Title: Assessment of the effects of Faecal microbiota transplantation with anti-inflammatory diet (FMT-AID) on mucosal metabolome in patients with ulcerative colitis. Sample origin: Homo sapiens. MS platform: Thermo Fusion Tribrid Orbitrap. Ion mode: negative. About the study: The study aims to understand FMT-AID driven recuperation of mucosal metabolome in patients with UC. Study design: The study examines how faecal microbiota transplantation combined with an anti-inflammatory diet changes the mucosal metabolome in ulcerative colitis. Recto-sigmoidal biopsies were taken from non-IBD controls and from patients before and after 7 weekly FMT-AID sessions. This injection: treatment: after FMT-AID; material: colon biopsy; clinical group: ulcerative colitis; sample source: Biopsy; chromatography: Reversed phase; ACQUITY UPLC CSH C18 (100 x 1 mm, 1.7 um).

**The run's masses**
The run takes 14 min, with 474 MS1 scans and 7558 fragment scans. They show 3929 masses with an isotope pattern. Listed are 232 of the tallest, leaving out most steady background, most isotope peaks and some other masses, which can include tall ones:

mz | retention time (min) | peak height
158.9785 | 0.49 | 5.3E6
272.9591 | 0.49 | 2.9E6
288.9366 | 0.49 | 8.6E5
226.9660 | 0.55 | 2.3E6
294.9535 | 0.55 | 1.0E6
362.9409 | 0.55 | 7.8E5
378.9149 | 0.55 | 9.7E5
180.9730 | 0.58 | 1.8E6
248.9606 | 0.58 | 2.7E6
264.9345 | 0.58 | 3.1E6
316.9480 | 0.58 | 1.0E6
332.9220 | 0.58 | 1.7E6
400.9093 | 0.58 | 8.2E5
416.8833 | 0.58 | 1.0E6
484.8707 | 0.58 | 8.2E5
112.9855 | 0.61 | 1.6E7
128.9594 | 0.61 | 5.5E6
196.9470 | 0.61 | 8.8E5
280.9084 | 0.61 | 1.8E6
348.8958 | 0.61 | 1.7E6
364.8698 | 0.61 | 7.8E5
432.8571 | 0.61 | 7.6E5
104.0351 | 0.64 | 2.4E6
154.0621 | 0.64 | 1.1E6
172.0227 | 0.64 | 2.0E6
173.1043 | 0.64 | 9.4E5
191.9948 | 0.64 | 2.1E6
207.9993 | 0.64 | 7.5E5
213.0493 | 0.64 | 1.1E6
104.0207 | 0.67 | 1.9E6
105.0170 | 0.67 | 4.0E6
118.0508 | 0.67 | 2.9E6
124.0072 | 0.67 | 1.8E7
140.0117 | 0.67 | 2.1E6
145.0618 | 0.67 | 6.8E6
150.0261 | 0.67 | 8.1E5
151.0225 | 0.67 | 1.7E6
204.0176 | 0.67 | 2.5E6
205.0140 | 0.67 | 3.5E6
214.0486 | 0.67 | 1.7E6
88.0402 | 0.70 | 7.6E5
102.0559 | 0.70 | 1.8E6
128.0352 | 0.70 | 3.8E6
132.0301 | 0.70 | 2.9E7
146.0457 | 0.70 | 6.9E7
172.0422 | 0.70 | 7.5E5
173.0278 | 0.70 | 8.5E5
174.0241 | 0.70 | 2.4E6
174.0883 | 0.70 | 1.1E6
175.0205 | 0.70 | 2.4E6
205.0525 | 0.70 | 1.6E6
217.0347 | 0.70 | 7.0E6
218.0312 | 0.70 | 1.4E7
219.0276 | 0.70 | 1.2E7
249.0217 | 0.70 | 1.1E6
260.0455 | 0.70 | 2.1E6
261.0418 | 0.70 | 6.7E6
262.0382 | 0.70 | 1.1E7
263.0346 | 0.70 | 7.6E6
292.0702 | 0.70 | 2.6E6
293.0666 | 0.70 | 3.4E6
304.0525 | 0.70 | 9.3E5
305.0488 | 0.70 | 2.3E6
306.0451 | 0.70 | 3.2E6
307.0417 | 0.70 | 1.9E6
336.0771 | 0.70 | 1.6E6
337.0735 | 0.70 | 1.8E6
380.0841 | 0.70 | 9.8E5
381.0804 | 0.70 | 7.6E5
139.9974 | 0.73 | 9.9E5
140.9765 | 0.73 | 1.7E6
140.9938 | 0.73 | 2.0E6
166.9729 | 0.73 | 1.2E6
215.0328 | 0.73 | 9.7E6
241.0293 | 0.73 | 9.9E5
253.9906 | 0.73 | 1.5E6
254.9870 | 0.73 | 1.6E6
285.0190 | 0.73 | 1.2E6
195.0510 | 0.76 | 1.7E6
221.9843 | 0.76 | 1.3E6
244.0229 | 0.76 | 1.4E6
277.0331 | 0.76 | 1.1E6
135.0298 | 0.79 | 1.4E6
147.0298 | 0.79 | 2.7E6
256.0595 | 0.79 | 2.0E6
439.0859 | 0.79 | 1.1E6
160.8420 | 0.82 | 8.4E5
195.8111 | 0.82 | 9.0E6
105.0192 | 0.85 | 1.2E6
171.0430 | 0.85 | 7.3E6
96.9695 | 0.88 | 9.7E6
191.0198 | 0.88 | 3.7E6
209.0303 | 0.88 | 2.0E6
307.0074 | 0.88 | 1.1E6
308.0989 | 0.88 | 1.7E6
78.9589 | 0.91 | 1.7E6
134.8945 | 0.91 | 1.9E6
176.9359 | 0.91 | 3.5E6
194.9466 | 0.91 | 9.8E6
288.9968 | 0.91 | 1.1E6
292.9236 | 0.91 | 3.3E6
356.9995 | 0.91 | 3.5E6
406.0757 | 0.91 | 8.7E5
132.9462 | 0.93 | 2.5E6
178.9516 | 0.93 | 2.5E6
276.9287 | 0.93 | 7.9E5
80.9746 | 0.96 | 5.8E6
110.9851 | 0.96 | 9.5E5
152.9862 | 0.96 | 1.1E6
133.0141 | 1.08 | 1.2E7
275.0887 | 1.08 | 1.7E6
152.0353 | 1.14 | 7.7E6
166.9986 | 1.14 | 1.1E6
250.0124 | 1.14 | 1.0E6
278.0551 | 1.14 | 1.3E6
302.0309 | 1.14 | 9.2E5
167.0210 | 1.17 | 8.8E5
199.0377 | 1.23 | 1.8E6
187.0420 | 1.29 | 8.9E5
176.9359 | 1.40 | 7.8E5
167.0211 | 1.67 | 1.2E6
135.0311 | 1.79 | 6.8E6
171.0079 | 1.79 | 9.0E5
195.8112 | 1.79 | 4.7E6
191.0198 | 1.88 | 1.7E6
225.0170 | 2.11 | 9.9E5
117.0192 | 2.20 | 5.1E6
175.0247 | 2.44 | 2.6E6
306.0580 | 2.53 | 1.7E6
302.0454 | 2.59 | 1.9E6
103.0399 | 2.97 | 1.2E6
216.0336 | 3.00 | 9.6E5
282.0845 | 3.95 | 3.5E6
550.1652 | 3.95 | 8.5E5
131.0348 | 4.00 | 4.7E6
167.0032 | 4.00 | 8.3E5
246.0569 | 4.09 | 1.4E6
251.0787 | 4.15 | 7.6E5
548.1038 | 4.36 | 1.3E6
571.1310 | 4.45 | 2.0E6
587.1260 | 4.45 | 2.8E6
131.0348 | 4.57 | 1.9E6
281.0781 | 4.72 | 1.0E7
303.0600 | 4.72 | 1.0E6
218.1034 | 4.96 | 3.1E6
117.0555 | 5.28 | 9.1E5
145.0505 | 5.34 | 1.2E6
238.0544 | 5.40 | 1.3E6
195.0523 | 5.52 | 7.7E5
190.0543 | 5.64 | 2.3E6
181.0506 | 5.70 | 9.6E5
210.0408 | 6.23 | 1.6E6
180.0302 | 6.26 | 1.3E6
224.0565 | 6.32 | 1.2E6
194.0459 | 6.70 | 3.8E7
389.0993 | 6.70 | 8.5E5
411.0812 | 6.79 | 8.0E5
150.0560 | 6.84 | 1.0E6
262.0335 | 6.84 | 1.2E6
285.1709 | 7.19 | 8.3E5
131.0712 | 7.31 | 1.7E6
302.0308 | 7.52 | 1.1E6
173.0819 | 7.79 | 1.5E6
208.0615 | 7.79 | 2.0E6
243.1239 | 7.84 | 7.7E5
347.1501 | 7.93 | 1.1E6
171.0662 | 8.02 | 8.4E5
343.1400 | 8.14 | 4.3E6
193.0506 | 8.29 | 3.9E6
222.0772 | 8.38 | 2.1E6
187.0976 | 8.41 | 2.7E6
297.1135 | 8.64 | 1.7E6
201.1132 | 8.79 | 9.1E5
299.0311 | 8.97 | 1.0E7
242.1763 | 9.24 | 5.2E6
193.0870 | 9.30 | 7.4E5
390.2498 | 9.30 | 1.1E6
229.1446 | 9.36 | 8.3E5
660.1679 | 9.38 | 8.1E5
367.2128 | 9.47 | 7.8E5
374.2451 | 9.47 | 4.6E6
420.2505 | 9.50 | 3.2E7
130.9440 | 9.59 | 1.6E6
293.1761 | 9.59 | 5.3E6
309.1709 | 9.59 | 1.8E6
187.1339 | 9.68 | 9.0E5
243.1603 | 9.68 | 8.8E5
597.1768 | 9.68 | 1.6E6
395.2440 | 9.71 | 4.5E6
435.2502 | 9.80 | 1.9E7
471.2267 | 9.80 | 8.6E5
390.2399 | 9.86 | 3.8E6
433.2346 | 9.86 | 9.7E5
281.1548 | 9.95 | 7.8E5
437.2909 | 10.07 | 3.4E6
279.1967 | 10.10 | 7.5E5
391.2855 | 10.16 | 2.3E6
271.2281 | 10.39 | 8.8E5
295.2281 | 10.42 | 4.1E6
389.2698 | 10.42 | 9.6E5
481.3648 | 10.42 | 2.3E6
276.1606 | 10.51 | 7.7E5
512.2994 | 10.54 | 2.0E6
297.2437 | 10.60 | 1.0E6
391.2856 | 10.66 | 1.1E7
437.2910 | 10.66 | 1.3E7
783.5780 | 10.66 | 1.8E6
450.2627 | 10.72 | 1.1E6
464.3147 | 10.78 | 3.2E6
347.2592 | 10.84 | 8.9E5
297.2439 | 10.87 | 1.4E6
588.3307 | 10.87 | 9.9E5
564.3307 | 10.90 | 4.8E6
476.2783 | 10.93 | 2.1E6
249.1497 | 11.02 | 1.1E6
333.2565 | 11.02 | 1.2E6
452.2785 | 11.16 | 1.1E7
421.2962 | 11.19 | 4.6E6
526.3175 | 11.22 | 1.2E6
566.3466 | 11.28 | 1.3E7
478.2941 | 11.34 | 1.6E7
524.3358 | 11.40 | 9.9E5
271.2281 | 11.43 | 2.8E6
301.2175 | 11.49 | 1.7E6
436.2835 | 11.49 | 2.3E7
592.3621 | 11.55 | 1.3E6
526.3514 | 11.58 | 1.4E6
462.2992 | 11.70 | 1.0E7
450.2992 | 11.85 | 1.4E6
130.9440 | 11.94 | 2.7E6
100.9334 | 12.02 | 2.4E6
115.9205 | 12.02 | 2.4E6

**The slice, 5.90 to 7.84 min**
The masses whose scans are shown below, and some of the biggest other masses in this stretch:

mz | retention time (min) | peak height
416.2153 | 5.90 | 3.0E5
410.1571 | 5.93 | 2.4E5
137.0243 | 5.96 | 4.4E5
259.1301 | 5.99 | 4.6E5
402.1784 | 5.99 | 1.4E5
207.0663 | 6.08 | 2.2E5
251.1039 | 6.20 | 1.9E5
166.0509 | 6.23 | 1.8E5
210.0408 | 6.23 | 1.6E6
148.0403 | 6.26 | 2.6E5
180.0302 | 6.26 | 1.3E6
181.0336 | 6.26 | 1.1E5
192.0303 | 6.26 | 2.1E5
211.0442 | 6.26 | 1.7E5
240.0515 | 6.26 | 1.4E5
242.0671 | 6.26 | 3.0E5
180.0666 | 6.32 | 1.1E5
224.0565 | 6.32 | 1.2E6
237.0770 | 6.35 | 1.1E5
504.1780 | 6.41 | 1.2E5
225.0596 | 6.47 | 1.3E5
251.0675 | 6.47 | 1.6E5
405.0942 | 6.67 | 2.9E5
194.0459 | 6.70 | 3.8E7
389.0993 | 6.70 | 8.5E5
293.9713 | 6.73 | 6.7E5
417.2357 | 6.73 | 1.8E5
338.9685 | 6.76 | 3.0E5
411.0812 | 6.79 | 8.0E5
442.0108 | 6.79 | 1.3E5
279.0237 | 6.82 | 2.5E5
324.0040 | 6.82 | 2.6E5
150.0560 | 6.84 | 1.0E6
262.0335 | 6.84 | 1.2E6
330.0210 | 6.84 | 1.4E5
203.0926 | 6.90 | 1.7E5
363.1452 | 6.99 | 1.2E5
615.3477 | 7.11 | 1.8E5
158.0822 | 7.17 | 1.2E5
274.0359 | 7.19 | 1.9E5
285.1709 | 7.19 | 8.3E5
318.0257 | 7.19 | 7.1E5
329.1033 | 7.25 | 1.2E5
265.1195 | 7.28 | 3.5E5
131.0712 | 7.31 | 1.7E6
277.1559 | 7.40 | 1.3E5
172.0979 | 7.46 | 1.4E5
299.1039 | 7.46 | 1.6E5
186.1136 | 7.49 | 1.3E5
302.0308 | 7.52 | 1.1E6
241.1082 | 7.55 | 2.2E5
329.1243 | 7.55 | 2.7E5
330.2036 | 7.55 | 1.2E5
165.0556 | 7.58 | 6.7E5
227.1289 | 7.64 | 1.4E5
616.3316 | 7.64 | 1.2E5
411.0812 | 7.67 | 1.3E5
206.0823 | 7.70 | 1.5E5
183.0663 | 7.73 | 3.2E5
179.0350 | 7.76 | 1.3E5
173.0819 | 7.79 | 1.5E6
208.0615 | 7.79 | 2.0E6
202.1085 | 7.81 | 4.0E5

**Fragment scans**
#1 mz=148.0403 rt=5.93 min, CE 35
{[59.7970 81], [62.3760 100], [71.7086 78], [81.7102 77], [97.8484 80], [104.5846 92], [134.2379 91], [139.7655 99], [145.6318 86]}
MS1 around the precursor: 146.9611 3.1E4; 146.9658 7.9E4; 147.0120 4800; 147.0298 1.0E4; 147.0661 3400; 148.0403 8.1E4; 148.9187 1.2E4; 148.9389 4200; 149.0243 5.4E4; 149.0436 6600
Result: Ion formula probably C8H6NO2-. Another ion of the same compound would help confirm this. Some main peaks are unassigned, so the spectrum may be mixed.

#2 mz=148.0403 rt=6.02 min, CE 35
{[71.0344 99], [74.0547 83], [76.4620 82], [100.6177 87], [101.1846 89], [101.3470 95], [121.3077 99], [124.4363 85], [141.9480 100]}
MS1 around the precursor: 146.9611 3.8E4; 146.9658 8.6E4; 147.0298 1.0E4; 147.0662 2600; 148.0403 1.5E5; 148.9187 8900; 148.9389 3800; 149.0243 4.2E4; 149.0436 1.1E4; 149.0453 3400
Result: Ion formula probably C8H6NO2-. Some main peaks are unassigned, so the spectrum may be mixed.

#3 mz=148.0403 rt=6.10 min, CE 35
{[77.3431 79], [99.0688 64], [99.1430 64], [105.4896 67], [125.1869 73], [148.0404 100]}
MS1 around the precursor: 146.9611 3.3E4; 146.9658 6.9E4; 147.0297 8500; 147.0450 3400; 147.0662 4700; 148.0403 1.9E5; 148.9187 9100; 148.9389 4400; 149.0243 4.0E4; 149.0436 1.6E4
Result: Ion formula probably C8H6NO2-. Possibly formed in the source. Some main peaks are unassigned, so the spectrum may be mixed.

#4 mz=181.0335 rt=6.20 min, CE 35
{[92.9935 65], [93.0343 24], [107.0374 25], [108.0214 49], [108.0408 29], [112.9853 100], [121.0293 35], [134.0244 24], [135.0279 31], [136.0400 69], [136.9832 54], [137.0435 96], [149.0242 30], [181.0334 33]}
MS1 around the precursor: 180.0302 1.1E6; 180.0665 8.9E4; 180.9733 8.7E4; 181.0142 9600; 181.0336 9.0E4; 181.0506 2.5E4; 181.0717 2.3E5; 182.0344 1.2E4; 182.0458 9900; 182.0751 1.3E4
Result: Ion formula probably C8H6NO4-. The selected precursor is its M+1 isotope peak. The spectrum may be mixed.

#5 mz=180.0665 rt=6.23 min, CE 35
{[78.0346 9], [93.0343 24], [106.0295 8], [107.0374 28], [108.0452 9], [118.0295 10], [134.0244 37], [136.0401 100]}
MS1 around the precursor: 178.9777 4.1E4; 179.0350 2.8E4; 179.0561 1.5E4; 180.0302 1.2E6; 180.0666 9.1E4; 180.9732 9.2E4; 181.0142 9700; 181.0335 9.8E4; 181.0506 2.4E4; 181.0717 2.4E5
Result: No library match. Formula: undetermined. Losses from the precursor: C2H6O to 134.0244. The spectrum may be mixed.

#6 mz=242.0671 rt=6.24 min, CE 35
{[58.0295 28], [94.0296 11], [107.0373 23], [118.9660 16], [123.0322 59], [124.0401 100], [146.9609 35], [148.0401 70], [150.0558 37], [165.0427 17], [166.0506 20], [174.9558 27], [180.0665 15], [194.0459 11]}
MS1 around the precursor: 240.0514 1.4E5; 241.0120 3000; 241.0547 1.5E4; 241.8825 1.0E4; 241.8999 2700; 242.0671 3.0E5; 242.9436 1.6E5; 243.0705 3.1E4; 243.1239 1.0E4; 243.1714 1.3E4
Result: Ion formula C10H12NO6-; adduct and structure open.

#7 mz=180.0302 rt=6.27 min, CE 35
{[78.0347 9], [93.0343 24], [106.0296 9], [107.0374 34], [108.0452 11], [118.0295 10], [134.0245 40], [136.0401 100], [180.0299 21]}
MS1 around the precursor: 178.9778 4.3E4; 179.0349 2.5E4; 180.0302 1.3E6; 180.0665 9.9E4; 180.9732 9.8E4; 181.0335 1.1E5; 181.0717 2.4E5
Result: Ion formula C8H6NO4-; adduct and structure open.

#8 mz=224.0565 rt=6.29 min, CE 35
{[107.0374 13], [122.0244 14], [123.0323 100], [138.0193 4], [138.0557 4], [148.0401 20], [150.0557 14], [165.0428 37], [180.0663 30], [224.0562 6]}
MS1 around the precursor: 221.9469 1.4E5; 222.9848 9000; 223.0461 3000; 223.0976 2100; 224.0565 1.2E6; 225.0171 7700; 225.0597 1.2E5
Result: C10H10NO5-; most likely C10H11NO5 as [M-H]-. No structure assigned. Likely class: Benzene and substituted derivatives.
Ranked candidates for C10H11NO5 [M-H]-: 3-acetamido-4-hydroxy-5-methoxybenzoic acid, COc1cc(C(=O)O)cc(NC(C)=O)c1O, p=14% | COc1c(O)cc(C(=O)O)cc1NC(C)=O (in silico), p=7% | COc1cc(O)c(C(=O)O)cc1NC(C)=O (in silico), p=3% | other, p=76%

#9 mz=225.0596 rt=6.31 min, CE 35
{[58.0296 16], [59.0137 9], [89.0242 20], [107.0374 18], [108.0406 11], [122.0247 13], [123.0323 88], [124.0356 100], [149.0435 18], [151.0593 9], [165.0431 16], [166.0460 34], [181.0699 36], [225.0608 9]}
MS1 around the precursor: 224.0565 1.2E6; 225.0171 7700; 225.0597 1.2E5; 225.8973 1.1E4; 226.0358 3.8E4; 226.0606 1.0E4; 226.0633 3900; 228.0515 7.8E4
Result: Ion formula C10H10NO5-; adduct and structure open. The selected precursor is its M+1 isotope peak.

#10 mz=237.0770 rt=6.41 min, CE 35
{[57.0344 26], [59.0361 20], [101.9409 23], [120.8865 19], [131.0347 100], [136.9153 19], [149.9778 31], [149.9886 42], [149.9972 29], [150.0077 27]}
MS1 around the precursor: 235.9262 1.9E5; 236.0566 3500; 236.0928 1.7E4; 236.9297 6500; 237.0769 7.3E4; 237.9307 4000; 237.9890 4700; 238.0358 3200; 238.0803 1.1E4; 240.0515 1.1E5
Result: Ion formula probably C12H13O5-. Some main peaks are unassigned, so the spectrum may be mixed.

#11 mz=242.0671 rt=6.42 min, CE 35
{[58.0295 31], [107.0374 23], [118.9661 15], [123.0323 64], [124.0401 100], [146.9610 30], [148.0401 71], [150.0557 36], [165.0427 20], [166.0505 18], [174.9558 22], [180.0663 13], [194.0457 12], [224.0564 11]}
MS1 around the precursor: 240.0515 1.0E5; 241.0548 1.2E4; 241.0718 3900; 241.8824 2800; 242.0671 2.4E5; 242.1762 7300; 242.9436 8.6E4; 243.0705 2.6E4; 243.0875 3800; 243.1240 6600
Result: Fragments: 180.0663 C9H10NO3-, 166.0505 C8H8NO3-, 150.0557 C8H8NO2-, 148.0401 C8H6NO2-, 124.0401 C6H6NO2-, 58.0295 C2H4NO-. C10H12NO6-; most likely C10H13NO6 as [M-H]-. No structure assigned.

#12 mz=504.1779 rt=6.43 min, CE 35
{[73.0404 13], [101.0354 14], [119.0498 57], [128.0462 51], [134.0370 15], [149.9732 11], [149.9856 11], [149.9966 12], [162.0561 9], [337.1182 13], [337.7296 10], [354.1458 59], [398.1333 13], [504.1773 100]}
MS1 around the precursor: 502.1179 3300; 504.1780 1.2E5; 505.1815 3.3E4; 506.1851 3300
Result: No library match. Formula: undetermined.

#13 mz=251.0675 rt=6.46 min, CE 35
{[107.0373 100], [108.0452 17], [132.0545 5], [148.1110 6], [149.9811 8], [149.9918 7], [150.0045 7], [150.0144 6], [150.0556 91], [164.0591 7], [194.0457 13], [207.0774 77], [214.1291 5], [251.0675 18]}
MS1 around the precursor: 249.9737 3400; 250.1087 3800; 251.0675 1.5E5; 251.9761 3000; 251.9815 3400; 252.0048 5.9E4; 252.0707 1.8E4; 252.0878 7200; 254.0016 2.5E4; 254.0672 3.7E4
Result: C11H11N2O5-; most likely C11H12N2O5 as [M-H]-. No structure assigned. Likely class: Carboxylic acids and derivatives.
Ranked candidates for C11H12N2O5 [M-H]-: CC(=O)Nc1ccc(O)c(C(=O)NCC(=O)O)c1 (in silico), p=23% | other, p=77%

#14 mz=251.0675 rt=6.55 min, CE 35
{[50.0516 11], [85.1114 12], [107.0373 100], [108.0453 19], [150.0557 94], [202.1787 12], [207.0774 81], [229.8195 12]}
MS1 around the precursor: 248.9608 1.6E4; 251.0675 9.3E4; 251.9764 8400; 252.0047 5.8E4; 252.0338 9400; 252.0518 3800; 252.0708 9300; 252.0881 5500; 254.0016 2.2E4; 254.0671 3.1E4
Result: Peaks explained: 207.0774 C10H11N2O3-, 150.0557 C8H8NO2-, 108.0453 C6H6NO-. C11H11N2O5-; most likely C11H12N2O5 as [M-H]-. No structure assigned. Likely class: Carboxylic acids and derivatives.
Ranked candidates for C11H12N2O5 [M-H]-: CC(=O)Nc1ccc(O)c(C(=O)NCC(=O)O)c1 (in silico), p=23% | other, p=77%

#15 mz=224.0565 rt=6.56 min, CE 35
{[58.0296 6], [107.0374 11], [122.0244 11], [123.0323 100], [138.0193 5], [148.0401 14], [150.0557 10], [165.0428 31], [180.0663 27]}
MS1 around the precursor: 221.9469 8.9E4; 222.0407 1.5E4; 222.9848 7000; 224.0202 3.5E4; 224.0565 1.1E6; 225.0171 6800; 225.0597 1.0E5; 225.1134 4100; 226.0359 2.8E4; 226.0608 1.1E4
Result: Comes out with scan 11, and together they fit one molecule, C10H13NO6, as [M-H]- there and [M-H-H2O]- here. So this ion is probably C10H10NO5-.
Ranked candidates for C10H11NO5 [M-H]-: 3-acetamido-4-hydroxy-5-methoxybenzoic acid, COc1cc(C(=O)O)cc(NC(C)=O)c1O, p=14% | COc1c(O)cc(C(=O)O)cc1NC(C)=O (in silico), p=7% | COc1cc(O)c(C(=O)O)cc1NC(C)=O (in silico), p=3% | other, p=76%

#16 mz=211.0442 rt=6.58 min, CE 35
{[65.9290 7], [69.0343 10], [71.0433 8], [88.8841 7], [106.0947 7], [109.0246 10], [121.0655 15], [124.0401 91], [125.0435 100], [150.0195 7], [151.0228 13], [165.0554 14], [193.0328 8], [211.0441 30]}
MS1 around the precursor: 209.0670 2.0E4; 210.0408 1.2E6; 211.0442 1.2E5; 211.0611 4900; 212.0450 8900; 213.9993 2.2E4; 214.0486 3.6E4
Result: Ion formula C9H8NO5-; adduct and structure open. The selected precursor is its M+1 isotope peak.

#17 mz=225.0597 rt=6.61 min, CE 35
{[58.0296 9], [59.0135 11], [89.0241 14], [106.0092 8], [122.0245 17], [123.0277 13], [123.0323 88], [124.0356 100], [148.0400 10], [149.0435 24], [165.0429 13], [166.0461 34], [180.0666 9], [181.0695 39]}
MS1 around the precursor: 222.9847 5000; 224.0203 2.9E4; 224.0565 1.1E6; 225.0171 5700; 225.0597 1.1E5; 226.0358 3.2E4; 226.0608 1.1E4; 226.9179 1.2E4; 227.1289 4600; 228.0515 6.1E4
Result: Ion formula C10H10NO5-; adduct and structure open. The selected precursor is its M+1 isotope peak.

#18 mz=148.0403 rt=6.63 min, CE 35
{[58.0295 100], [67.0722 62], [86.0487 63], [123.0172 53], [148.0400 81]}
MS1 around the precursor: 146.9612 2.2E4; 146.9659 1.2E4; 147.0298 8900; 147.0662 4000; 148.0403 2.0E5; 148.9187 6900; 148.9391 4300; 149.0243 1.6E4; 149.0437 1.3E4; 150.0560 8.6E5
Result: This mass peaks at the same time as that of scan 8, whose fragments include this mass, so it may be a piece broken off in the ion source. Going by this scan only: Ion formula C8H6NO2-; adduct and structure open. Another ion of the same compound would help confirm this.

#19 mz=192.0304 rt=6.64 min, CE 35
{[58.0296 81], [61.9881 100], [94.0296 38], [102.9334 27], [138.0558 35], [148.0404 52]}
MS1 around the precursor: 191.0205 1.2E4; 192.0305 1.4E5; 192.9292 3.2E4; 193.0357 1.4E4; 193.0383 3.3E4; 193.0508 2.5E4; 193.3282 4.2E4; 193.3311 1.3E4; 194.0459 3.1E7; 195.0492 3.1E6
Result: Assigned ions: 148.0404 C8H6NO2-, 94.0296 C5H4NO-. Ion formula probably C9H6NO4-.

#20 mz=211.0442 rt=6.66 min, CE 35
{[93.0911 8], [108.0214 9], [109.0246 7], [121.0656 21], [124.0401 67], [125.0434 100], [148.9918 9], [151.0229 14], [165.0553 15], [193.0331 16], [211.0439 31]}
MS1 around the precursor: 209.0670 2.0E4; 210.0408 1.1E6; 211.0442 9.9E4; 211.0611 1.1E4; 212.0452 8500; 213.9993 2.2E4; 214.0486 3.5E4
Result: Ion formula C9H8NO5-; adduct and structure open. The selected precursor is its M+1 isotope peak.

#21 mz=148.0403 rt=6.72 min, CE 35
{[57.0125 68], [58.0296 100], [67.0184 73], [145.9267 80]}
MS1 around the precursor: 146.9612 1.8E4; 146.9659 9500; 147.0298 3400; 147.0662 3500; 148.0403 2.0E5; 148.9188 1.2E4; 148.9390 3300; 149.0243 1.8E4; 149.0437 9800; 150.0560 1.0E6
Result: This mass peaks at the same time as that of scan 8, which has this ion among its fragments, so it may be a piece formed before the scan. From this scan alone: Ion formula probably C8H6NO2-. A better scan would help confirm this.

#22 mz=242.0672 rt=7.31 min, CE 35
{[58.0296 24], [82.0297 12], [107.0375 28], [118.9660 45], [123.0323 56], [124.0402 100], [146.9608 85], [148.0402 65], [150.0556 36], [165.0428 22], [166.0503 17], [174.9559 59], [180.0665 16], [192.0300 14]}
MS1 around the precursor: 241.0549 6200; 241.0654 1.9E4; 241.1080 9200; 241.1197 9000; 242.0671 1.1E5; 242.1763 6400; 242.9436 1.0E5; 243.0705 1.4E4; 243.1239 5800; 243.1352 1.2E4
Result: Assigned ions: 150.0556 C8H8NO2-, 148.0402 C8H6NO2-, 124.0402 C6H6NO2-, 58.0296 C2H4NO-. C10H12NO6-; most likely C10H13NO6 as [M-H]-. No structure assigned.

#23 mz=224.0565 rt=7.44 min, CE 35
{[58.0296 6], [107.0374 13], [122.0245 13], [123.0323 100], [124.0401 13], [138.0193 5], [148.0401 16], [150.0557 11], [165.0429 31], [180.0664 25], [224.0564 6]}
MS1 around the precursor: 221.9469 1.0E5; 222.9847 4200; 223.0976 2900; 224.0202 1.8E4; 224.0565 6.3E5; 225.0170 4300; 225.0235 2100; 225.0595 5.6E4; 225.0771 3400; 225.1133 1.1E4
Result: This mass peaks at the same time as that of scan 11, and together they fit one molecule, C10H13NO6, as [M-H]- there and [M-H-H2O]- here. That would make the ion C10H10NO5-.
Ranked candidates for C10H11NO5 [M-H]-: 3-acetamido-4-hydroxy-5-methoxybenzoic acid, COc1cc(C(=O)O)cc(NC(C)=O)c1O, p=14% | COc1c(O)cc(C(=O)O)cc1NC(C)=O (in silico), p=7% | COc1cc(O)c(C(=O)O)cc1NC(C)=O (in silico), p=3% | other, p=76%

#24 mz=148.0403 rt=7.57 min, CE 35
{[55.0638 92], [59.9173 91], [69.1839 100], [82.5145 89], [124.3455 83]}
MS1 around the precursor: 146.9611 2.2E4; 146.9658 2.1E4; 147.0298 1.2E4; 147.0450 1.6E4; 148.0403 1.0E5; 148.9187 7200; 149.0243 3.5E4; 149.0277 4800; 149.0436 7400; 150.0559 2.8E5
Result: This mass peaks at the same time as that of scan 8, which has this ion among its fragments, so it may be a piece formed before the scan. Without that clue: Ion formula probably C8H6NO2-. A better scan would help confirm this. Some main peaks are unassigned, so the spectrum may be mixed.

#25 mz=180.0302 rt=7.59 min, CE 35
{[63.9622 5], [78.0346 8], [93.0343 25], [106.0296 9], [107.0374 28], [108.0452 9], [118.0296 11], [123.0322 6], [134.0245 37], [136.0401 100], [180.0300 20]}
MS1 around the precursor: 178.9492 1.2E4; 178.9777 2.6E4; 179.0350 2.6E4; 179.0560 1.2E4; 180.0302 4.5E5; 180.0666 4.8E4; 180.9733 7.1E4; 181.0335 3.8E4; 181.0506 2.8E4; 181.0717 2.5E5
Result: Fragments: 136.0401 C7H6NO2-, 134.0245 C7H4NO2-. Ion formula C8H6NO4-; adduct and structure open.

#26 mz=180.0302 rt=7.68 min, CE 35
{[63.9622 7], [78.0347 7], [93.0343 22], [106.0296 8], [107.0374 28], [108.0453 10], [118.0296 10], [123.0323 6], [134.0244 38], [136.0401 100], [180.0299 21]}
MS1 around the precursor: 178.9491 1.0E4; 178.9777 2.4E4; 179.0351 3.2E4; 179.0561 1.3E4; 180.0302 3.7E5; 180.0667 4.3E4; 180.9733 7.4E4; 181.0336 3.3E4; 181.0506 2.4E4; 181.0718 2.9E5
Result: Ion formula C8H6NO4-; adduct and structure open.

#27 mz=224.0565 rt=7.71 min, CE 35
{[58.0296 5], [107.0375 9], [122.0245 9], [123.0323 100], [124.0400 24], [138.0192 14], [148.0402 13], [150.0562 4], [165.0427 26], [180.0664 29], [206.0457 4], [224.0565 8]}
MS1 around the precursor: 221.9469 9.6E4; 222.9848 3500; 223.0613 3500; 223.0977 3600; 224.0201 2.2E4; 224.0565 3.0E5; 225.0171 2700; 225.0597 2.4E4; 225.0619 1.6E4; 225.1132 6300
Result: This mass peaks at the same time as that of scan 11, and the two masses fit one molecule, C10H13NO6, as [M-H]- there and [M-H-H2O]- here. The ion is then C10H10NO5-.
Ranked candidates for C10H11NO5 [M-H]-: 3-acetamido-4-hydroxy-5-methoxybenzoic acid, COc1cc(C(=O)O)cc(NC(C)=O)c1O, p=14% | COc1c(O)cc(C(=O)O)cc1NC(C)=O (in silico), p=7% | COc1cc(O)c(C(=O)O)cc1NC(C)=O (in silico), p=3% | other, p=76%

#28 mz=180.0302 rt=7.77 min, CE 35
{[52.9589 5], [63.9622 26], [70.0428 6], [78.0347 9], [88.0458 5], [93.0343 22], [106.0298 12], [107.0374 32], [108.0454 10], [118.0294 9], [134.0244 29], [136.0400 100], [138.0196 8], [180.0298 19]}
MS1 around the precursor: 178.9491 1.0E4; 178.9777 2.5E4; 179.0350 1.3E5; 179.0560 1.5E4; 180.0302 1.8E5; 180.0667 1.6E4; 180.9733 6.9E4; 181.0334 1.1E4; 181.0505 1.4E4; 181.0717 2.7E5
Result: Assigned ions: 136.0400 C7H6NO2-, 134.0244 C7H4NO2-. Ion formula C8H6NO4-; adduct and structure open.

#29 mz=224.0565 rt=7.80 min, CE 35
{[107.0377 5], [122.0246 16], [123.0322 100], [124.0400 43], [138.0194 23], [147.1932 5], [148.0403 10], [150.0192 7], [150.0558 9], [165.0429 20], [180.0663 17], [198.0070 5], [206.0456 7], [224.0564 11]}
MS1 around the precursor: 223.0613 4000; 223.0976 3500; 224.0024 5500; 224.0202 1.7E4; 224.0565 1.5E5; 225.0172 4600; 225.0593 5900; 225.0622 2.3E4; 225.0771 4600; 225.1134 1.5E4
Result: This mass peaks at the same time as that of scan 11, and the two masses fit one molecule, C10H13NO6, as [M-H]- there and [M-H-H2O]- here. The ion is then C10H10NO5-.
Ranked candidates for C10H11NO5 [M-H]-: 3-acetamido-4-hydroxy-5-methoxybenzoic acid, COc1cc(C(=O)O)cc(NC(C)=O)c1O, p=14% | COc1c(O)cc(C(=O)O)cc1NC(C)=O (in silico), p=7% | COc1cc(O)c(C(=O)O)cc1NC(C)=O (in silico), p=3% | other, p=76%

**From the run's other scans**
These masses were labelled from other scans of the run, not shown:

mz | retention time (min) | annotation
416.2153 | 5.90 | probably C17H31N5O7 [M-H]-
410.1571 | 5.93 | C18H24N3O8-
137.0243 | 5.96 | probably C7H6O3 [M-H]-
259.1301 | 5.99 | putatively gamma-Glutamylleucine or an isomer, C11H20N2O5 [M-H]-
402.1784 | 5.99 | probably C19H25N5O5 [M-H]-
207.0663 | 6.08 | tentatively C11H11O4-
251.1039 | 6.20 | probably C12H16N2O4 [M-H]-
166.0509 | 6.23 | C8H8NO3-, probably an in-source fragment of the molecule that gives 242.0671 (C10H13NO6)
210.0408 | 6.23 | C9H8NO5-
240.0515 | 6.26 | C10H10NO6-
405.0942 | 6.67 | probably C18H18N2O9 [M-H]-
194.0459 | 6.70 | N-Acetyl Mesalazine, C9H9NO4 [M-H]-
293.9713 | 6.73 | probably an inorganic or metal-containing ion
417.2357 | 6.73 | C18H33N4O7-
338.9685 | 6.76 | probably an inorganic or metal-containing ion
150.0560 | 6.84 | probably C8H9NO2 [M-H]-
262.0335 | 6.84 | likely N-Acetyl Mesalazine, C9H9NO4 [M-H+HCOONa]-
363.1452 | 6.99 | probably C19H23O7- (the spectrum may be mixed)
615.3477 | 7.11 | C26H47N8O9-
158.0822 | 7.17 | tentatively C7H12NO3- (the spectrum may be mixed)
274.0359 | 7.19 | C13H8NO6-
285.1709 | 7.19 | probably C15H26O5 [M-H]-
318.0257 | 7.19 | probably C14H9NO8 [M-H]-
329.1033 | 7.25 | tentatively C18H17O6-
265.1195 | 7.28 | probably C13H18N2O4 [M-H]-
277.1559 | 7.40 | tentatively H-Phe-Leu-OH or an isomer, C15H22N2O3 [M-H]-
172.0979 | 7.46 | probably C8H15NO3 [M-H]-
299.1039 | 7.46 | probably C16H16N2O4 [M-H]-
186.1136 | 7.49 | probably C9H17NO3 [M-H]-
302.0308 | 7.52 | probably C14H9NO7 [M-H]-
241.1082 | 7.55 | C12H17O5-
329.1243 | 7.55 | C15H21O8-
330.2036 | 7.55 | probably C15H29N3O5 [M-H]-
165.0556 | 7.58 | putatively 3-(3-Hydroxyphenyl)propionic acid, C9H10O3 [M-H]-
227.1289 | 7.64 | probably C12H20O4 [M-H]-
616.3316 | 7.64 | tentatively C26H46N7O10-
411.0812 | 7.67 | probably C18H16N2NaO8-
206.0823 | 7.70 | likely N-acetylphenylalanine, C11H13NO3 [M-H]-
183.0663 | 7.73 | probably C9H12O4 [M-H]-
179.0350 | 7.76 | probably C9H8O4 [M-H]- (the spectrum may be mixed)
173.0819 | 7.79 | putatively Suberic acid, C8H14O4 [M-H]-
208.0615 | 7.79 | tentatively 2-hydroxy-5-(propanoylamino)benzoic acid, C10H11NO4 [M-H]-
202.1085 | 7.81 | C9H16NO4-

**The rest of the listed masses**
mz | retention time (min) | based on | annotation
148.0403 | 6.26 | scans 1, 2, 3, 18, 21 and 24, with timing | C8H6NO2-, probably an in-source fragment of the molecule that gives 242.0671 (C10H13NO6)
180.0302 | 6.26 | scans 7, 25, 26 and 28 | C8H6NO4-
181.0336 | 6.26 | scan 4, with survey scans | probably an isotope peak of 180.0302
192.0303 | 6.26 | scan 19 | tentatively C9H6NO4-
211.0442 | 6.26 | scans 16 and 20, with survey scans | probably an isotope peak of 210.0408
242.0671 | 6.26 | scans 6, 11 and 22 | probably C10H13NO6 [M-H]-
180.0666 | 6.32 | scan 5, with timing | probably an in-source fragment of the molecule that gives 242.0671 (C10H13NO6)
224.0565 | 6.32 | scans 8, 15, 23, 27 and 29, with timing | probably [M-H-H2O]- of the molecule that gives 242.0671 (C10H13NO6)
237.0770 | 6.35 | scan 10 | tentatively C12H13O5- (the spectrum may be mixed)
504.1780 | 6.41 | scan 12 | not assigned
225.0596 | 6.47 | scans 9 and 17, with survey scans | probably an isotope peak of 224.0565
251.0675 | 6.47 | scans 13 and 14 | probably C11H12N2O5 [M-H]-
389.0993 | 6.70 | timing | probably [2M-H]- of the molecule that gives 194.0459 (N-Acetyl Mesalazine)
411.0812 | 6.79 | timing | probably [2M+Na-2H]- of the molecule that gives 194.0459 (N-Acetyl Mesalazine)
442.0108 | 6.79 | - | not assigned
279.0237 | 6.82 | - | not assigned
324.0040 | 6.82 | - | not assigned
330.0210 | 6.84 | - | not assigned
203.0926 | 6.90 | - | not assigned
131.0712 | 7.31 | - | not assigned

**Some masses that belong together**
- At 6.26 min, 5 masses probably come from one molecule, C10H13NO6: 242.0671 [M-H]-, 224.0565 [M-H-H2O]-, 148.0403 fragment, 166.0509 fragment and 180.0666 fragment.
- At 6.70 min, 3 masses probably come from one molecule, N-Acetyl Mesalazine (C9H9NO4): 194.0459 [M-H]-, 389.0993 [2M-H]- and 411.0812 [2M+Na-2H]-.